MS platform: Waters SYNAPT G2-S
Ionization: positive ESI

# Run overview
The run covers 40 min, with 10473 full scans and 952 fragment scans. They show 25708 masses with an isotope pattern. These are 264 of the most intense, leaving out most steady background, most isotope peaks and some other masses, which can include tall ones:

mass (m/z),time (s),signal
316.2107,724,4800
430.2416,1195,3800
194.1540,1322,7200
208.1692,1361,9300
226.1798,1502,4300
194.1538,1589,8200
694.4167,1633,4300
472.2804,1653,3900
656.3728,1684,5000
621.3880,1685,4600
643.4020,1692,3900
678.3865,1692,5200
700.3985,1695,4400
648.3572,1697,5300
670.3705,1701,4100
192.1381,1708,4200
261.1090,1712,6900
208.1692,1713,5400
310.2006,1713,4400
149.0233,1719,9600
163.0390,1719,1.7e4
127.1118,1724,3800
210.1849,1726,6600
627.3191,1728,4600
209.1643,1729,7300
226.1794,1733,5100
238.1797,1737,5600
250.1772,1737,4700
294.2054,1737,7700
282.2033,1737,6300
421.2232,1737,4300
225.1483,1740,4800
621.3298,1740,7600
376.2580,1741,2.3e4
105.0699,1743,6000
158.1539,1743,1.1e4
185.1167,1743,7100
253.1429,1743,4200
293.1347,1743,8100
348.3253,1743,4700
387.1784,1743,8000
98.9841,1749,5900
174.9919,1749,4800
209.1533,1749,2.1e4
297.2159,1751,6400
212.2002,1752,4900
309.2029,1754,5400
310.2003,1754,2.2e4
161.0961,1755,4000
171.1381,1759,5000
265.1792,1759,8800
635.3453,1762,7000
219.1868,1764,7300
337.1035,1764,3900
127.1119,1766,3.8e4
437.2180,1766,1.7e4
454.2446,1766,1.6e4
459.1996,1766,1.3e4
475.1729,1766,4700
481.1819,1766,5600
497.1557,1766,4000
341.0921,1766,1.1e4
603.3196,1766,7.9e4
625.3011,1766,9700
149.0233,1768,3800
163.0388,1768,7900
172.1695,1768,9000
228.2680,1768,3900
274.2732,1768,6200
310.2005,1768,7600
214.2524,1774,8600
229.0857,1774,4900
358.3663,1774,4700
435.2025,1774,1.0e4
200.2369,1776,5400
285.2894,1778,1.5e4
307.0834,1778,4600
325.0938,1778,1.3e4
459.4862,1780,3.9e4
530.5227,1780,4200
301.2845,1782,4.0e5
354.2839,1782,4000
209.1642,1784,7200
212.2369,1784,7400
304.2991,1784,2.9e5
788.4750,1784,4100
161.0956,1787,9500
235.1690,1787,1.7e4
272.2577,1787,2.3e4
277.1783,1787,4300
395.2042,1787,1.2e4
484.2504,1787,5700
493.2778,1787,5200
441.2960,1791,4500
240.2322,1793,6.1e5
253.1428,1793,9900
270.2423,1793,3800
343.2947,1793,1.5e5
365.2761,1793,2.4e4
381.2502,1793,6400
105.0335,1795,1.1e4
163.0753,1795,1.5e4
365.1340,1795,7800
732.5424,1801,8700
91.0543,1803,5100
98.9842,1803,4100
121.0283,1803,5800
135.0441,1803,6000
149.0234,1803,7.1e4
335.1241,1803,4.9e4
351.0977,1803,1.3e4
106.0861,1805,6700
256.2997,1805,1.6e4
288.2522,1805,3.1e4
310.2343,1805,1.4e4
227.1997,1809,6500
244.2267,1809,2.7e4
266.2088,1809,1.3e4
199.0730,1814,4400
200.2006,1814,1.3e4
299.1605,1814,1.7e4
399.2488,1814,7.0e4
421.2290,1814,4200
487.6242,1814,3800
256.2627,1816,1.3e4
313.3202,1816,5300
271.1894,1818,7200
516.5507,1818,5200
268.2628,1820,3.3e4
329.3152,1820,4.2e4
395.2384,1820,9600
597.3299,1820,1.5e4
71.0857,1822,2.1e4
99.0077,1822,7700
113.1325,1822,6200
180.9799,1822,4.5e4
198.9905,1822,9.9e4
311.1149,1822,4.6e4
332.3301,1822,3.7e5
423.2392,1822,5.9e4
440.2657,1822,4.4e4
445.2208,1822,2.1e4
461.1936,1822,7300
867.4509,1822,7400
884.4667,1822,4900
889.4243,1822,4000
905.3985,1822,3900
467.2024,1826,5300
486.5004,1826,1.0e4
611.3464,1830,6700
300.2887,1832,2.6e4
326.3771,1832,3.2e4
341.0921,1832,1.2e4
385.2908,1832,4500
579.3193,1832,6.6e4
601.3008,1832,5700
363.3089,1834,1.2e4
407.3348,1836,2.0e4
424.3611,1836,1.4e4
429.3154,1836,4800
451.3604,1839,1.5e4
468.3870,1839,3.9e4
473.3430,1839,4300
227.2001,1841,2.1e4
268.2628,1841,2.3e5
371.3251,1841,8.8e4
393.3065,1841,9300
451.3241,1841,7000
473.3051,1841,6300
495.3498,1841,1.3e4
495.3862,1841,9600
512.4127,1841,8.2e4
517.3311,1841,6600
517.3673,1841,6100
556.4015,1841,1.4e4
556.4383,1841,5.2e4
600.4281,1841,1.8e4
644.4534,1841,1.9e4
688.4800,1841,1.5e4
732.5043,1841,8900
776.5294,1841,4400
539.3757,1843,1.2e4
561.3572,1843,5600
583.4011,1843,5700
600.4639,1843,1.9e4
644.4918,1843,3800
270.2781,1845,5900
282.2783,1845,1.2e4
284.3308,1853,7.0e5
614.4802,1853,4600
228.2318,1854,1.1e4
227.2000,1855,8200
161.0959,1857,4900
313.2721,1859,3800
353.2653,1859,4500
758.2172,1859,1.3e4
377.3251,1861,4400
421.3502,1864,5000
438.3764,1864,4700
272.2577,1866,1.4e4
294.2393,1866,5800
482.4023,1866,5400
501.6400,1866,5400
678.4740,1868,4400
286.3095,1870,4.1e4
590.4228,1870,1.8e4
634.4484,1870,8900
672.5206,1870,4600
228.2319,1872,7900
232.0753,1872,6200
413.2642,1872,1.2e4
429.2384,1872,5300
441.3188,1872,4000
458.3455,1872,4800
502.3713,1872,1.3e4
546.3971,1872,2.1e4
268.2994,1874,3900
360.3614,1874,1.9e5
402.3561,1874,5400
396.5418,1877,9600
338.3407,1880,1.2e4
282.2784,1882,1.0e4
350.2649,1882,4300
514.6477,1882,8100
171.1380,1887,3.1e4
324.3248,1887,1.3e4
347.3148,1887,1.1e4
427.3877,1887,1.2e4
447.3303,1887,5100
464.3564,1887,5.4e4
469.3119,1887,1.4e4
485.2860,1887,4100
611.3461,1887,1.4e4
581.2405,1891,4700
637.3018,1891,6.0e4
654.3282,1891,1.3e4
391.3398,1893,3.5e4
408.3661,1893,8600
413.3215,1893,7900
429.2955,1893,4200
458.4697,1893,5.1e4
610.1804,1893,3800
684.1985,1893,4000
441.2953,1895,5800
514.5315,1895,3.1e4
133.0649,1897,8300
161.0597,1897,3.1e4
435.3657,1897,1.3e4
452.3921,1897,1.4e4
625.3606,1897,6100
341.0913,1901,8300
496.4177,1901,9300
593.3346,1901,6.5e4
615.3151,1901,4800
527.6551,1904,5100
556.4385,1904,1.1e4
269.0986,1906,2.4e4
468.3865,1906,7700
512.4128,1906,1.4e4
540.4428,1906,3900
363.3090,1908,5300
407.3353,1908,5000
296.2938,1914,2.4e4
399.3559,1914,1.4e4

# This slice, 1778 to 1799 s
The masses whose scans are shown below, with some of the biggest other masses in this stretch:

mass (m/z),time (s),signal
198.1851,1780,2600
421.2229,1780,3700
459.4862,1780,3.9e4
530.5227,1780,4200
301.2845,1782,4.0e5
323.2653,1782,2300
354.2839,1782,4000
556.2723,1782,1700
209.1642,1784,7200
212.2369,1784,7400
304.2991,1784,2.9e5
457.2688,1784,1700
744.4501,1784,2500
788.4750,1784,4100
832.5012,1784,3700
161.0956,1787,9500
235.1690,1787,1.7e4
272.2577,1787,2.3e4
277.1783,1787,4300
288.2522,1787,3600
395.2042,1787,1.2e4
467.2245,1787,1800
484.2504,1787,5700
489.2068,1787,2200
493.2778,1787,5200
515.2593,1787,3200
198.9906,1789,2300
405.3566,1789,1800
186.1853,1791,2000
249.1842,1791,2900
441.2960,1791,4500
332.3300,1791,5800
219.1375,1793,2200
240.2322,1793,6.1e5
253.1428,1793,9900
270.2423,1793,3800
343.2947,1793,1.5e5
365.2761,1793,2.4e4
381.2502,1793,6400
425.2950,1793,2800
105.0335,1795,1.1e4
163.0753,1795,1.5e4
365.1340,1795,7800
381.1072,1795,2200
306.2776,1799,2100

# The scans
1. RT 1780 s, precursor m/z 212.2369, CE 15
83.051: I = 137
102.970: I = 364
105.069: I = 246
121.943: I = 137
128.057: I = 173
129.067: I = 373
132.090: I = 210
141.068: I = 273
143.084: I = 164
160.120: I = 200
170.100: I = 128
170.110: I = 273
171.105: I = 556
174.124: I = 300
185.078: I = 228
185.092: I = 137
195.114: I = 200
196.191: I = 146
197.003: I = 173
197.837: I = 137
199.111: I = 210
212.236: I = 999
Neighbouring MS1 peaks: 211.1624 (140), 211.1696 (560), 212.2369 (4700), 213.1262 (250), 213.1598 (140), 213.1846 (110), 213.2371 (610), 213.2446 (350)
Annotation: Ion formula C14H30N+; adduct and structure open. May be an in-source fragment. Some main peaks are unassigned, so the spectrum may be mixed.

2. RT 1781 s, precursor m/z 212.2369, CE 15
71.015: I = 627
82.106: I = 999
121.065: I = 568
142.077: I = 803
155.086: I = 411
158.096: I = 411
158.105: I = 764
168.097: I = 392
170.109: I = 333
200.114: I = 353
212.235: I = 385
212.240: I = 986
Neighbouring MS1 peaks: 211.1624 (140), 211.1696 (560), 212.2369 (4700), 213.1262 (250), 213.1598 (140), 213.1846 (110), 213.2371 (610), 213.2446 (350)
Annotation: Ion formula C14H30N+; adduct and structure open. May be an in-source fragment. Some main peaks are unassigned, so the spectrum may be mixed.

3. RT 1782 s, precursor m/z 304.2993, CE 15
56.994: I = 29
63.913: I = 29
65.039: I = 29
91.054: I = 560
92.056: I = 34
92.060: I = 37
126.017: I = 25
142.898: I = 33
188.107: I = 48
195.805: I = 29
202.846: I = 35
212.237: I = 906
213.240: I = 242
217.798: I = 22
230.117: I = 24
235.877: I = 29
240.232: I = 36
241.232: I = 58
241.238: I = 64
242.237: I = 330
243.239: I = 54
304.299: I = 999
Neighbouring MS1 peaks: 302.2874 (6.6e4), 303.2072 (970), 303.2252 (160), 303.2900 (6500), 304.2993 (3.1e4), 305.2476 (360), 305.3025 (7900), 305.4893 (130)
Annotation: [M]+ of C21H38N; probably Benzododecinium, CCCCCCCCCCCC[N+](C)(C)Cc1ccccc1 or a near isomer. Confidence 0.90. Likely class: Benzene and substituted derivatives. A better scan would help confirm this.
Assigned peaks: 304.299 = precursor; 212.237 = C14H30N+ (C7H8 lost); 91.054 = C7H7+

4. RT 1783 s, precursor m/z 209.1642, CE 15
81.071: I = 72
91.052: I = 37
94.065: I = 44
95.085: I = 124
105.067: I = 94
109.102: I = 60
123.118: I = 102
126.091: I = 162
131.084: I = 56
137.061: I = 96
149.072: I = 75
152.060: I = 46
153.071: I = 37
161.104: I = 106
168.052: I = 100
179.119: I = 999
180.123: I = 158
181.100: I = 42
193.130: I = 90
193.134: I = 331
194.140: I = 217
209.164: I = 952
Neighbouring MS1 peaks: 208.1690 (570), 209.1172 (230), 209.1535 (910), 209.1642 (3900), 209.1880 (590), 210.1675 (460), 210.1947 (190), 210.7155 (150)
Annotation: Ranked ion formulas (unconfirmed): C12H21N2O+, score 0.59. The first would be C12H20N2O as [M+H]+. Under C12H21N2O+: fragments: 193.134 C11H17N2O+, 179.119 C10H15N2O+, 131.084 C10H11+, 126.091 C7H12NO+, 123.118 C9H15+, 109.102 C8H13+, 95.085 C7H11+, 94.065 C6H8N+, 81.071 C6H9+.

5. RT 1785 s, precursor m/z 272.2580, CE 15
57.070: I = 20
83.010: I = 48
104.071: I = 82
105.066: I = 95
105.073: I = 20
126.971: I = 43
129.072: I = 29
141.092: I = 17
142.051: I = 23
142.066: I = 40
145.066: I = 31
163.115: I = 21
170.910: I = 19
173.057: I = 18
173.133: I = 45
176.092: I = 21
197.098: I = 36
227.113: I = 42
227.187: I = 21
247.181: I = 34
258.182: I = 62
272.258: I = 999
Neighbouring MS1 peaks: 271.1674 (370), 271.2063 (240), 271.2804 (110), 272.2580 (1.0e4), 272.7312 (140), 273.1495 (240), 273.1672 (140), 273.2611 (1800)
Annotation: Best ion formula, uncertain: C16H34NO2+. This spectrum alone may not be enough to confirm it.

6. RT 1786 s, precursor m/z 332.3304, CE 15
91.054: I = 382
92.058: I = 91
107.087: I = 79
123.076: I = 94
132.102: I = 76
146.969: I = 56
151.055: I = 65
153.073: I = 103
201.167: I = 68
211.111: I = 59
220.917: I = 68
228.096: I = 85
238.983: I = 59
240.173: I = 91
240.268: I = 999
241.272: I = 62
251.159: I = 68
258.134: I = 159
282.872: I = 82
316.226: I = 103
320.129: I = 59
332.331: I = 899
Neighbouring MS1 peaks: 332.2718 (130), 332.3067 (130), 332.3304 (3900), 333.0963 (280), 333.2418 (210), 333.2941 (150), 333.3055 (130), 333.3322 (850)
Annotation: [M]+ of C23H42N; a weak lead is Benzyl-dimethyl-tetradecylammonium, CCCCCCCCCCCCCC[N+](C)(C)Cc1ccccc1 or something close to it. Confidence 0.57. Likely class: Benzene and substituted derivatives.
Assigned peaks: 332.331 = precursor; 240.268 = C16H34N+ (C7H8 lost); 107.087 = C8H11+; 91.054 = C7H7+

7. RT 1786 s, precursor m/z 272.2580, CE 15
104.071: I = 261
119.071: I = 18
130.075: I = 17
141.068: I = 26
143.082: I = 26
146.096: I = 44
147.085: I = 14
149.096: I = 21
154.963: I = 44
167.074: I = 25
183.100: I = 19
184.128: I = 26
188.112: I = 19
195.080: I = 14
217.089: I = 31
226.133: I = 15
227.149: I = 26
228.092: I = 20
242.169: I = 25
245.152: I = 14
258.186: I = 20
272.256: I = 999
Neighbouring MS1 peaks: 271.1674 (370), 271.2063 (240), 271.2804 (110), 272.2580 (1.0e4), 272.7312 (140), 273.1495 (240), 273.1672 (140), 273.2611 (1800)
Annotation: Best ion formula, uncertain: C16H34NO2+. Confidence 0.66.
Ranked candidates for C16H33NO2 [M+H]+: 2-(Dodecyldimethylammonio)acetate, CCCCCCCCCCCC[N+](C)(C)CC(=O)[O-] (0.19); none of these (0.81)
Assigned peaks: 272.256 = precursor; 104.071 = C4H10NO2+

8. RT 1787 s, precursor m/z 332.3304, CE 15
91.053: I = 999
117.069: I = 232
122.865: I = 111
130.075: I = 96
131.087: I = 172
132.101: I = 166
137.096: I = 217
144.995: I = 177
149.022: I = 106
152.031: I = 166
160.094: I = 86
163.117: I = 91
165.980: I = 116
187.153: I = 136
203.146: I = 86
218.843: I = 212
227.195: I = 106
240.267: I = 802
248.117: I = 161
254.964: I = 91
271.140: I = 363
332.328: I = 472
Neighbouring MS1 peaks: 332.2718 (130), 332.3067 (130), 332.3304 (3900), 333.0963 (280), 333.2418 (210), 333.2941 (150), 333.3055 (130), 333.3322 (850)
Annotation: [M]+ of C23H42N; a weak lead is Benzyl-dimethyl-tetradecylammonium, CCCCCCCCCCCCCC[N+](C)(C)Cc1ccccc1 or something close to it.

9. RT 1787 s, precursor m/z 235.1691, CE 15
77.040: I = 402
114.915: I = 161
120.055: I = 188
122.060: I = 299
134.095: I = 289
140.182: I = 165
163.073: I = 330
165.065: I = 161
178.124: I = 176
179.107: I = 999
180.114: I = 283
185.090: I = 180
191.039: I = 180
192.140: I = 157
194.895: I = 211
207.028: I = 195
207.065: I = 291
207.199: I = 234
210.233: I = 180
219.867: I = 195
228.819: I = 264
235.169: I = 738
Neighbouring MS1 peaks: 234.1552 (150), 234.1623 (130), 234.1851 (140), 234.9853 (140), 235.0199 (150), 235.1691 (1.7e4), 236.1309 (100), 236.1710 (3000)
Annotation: Best ion formula, uncertain: C15H23O2+. Some main peaks are unassigned, so the spectrum may be mixed.

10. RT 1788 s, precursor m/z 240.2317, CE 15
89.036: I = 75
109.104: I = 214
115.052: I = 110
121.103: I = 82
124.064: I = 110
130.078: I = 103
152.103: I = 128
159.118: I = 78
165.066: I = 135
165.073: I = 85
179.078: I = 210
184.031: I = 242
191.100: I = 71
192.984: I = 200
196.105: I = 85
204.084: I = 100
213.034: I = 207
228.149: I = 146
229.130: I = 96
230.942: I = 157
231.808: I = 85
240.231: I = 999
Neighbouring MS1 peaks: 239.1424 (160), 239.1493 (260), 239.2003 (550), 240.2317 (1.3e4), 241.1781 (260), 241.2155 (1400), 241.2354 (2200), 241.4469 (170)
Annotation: Ion formula C15H30NO+; adduct and structure open. May be an in-source fragment. Some main peaks are unassigned, so the spectrum may be mixed.

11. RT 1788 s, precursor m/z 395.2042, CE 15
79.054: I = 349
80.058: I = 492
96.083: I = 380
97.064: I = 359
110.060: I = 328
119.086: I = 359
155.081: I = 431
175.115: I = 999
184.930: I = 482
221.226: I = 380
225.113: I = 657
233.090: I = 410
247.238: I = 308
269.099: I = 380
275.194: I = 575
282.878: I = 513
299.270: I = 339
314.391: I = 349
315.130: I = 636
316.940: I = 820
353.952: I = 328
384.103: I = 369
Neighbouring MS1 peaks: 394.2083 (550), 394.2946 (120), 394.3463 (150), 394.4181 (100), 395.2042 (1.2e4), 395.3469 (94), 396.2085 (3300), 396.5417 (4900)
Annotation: By mass alone: 79.054 C6H7+.

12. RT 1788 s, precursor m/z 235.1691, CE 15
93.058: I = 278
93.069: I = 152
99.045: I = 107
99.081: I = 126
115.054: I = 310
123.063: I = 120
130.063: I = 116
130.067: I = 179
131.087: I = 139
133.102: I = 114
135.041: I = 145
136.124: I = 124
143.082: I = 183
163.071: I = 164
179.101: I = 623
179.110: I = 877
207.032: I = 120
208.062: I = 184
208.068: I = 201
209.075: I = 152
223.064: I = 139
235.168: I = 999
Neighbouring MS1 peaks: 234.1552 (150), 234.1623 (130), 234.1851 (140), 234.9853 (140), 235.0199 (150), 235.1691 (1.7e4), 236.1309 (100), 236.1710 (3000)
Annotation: Ion formula C15H23O2+; adduct and structure open. A better scan would help confirm this. Some main peaks are unassigned, so the spectrum may be mixed.

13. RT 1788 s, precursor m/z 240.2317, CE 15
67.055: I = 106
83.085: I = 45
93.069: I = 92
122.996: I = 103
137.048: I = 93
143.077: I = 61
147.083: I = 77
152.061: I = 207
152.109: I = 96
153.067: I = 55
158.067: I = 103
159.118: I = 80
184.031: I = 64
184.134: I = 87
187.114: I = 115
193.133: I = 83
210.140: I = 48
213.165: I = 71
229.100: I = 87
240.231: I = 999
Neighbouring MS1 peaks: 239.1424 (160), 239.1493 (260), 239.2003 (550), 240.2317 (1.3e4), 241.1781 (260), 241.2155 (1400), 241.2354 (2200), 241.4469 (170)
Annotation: Ion formula C15H30NO+; adduct and structure open. May be an in-source fragment.

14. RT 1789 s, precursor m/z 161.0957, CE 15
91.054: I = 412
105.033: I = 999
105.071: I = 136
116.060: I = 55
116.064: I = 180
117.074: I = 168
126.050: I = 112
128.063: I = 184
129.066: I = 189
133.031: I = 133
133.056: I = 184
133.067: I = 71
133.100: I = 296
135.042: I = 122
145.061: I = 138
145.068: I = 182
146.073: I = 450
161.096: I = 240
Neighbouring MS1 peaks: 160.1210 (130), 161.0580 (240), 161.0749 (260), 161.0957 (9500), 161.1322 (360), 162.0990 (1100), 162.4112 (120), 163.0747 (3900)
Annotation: Best ion formula, uncertain: C11H13O+. Confidence 0.69.
Ranked candidates for C11H12O [M+H]+: 1,3-diethenyl-2-methoxybenzene, C=Cc1cccc(C=C)c1OC (0.17); 2,4-dimethyl-1H-inden-5-ol, CC1=Cc2c(ccc(O)c2C)C1 (0.06); 2,6-dimethyl-2H-chromene, Cc1ccc2c(c1)C=CC(C)O2 (0.04); none of these (0.73)
Assigned peaks: 161.096 = precursor; 133.100 = C10H13+ (CO lost); 105.033 = C7H5O+ (C4H8 lost); 91.054 = C7H7+ (C4H6O lost)

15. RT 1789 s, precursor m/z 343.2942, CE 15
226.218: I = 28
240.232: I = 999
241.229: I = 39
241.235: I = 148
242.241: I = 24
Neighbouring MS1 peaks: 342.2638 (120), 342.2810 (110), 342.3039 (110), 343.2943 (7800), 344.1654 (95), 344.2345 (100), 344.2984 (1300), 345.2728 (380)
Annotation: Ion formula C19H39N2O3+; adduct and structure open. Confidence 1.00. Likely class: Carboxylic acids and derivatives.
Assigned peaks: 240.232 = C15H30NO+

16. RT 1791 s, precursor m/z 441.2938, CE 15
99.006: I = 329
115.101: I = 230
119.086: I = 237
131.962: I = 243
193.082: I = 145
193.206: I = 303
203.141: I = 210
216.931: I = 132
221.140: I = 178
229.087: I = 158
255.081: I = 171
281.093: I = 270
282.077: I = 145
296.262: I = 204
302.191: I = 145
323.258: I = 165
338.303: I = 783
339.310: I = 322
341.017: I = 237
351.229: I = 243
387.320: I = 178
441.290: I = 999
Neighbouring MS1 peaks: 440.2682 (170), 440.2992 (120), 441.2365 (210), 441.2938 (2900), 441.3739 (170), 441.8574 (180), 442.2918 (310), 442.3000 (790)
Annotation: By mass alone: 119.086 C9H11+.

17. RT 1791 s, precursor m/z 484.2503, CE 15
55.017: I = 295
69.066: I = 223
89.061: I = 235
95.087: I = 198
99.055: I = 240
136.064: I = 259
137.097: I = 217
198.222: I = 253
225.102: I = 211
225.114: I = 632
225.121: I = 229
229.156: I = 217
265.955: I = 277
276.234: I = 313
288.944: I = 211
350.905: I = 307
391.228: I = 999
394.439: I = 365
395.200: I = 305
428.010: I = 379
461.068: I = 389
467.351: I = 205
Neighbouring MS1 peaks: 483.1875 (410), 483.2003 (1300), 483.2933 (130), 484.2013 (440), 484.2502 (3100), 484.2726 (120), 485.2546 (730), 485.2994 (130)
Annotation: By mass alone: 99.055 C4H7N2O+, 89.061 C4H9O2+, 55.017 C3H3O+.

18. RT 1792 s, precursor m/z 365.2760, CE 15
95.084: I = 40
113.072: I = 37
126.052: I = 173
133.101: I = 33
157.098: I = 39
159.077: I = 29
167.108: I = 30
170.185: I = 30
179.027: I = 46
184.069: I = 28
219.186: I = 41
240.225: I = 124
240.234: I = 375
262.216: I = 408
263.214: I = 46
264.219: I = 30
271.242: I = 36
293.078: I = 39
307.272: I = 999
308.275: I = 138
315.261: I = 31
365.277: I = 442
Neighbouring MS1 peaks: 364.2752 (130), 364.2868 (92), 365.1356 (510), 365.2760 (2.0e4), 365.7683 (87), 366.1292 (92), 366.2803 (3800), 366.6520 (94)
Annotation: Appears at about the same time as scan 15, and the two masses fit one molecule, C19H38N2O3, as [M+H]+ there and [M+Na]+ here. Lauramidopropyl betaine, CCCCCCCCCCCC(=O)NCCC[N+](C)(C)CC(=O)[O-] or a close isomer (C19H38N2O3, [M+Na]+). Confidence 1.00.
Assigned peaks: 365.277 = precursor; 263.214 = C16H27N2O+; 126.052 = C4H9NNaO2+

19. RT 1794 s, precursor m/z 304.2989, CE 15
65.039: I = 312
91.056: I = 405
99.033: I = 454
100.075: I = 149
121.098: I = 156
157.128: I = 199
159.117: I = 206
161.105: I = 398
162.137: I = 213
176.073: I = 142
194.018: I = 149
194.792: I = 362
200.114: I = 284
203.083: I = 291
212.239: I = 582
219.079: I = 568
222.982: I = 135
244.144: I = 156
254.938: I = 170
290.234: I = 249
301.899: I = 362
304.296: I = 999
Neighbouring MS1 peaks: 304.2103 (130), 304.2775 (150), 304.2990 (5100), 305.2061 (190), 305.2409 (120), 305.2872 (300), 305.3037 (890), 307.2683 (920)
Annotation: Best ion formula, uncertain: C21H38N+. A better scan would help confirm this. Some main peaks are unassigned, so the spectrum may be mixed.

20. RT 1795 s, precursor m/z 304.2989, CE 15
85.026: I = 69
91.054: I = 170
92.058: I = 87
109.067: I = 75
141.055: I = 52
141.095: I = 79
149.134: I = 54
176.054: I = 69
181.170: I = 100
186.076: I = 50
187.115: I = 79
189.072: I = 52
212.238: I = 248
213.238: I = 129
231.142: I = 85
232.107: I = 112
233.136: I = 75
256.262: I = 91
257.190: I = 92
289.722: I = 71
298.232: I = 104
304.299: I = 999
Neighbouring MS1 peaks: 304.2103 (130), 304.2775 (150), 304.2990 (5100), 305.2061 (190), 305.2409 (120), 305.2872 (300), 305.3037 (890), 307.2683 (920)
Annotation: [M]+ of C21H38N; a weak lead is Benzododecinium, CCCCCCCCCCCC[N+](C)(C)Cc1ccccc1 or something close to it.

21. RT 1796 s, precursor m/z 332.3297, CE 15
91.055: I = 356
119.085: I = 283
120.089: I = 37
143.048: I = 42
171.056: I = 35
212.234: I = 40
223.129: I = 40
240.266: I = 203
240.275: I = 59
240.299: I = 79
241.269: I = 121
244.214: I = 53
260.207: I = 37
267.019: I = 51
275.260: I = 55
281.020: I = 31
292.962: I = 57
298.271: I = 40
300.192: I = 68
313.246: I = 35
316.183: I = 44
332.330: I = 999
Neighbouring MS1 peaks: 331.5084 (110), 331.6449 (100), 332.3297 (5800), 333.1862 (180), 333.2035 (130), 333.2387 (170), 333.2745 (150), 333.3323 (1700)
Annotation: [M]+ of C23H42N; a weak lead is Benzyl-dimethyl-tetradecylammonium, CCCCCCCCCCCCCC[N+](C)(C)Cc1ccccc1 or something close to it. Confidence 0.52. Likely class: Benzene and substituted derivatives. A better scan would help confirm this.
Assigned peaks: 332.330 = precursor; 240.266 = C16H34N+ (C7H8 lost); 212.234 = C14H30N+; 119.085 = C9H11+; 91.055 = C7H7+

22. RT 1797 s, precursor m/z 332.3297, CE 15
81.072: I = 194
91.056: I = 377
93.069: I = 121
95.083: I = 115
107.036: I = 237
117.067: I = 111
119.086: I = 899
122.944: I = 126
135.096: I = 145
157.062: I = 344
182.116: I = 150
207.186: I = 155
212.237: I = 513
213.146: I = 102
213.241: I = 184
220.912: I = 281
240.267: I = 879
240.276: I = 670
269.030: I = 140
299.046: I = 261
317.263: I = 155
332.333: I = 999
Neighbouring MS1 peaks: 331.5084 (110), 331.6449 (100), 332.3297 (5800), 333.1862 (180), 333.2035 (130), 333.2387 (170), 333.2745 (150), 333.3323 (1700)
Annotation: [M]+ of C23H42N; a weak lead is Benzyl-dimethyl-tetradecylammonium, CCCCCCCCCCCCCC[N+](C)(C)Cc1ccccc1 or something close to it.

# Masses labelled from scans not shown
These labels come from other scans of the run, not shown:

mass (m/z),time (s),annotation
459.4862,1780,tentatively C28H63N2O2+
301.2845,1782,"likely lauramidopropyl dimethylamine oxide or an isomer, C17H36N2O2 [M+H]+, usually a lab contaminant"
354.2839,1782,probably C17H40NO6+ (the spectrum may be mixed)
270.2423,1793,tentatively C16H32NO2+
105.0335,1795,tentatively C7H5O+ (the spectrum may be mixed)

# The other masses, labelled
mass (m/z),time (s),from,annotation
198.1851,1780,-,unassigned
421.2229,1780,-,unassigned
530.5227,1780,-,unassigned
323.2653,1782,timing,"probably [M+Na]+ of the molecule that gives 301.2845 (likely lauramidopropyl dimethylamine oxide or an isomer), usually a lab contaminant"
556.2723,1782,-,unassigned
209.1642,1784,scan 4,unassigned
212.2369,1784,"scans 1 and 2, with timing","C14H30N+, probably an in-source fragment of the molecule that gives 304.2991 (likely Benzododecinium or an isomer), usually a lab contaminant"
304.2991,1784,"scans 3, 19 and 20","likely Benzododecinium or an isomer, C21H38N [M]+, usually a lab contaminant"
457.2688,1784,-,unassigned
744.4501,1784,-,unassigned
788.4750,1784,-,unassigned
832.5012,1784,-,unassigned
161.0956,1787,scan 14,tentatively C11H13O+
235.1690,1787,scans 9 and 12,tentatively C15H23O2+ (the spectrum may be mixed)
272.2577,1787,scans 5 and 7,tentatively C16H34NO2+
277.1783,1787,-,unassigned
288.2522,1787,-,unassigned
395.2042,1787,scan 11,unassigned
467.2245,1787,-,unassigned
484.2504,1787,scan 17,unassigned
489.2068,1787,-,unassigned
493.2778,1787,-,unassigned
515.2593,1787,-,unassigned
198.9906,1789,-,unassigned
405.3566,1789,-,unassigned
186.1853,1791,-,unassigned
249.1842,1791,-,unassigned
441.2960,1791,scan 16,unassigned
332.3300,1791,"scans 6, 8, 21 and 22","tentatively Benzyl-dimethyl-tetradecylammonium or an isomer, C23H42N [M]+, usually a lab contaminant"
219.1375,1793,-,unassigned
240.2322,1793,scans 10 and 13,probably C15H30NO+ (the spectrum may be mixed)
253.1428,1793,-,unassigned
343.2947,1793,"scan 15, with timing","probably [M+H]+ of the molecule that gives 365.2761 (Lauramidopropyl betaine or an isomer), usually a lab contaminant"
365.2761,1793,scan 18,"Lauramidopropyl betaine or an isomer, C19H38N2O3 [M+Na]+, usually a lab contaminant"
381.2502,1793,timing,"probably [M+K]+ of the molecule that gives 365.2761 (Lauramidopropyl betaine or an isomer), usually a lab contaminant"
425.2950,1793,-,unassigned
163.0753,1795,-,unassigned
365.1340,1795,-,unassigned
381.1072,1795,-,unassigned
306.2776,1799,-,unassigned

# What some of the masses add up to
- At 1782 s, 2 masses probably come from one molecule, likely lauramidopropyl dimethylamine oxide or an isomer (C17H36N2O2), usually a lab contaminant: 301.2845 [M+H]+ and 323.2653 [M+Na]+.
- At 1784 s, 2 masses probably come from one molecule, likely Benzododecinium or an isomer (C21H38N), usually a lab contaminant: 304.2991 [M]+ and 212.2369 fragment.
- At 1793 s, 3 masses probably come from one molecule, Lauramidopropyl betaine or an isomer (C19H38N2O3), usually a lab contaminant: 365.2761 [M+Na]+, 343.2947 [M+H]+ and 381.2502 [M+K]+.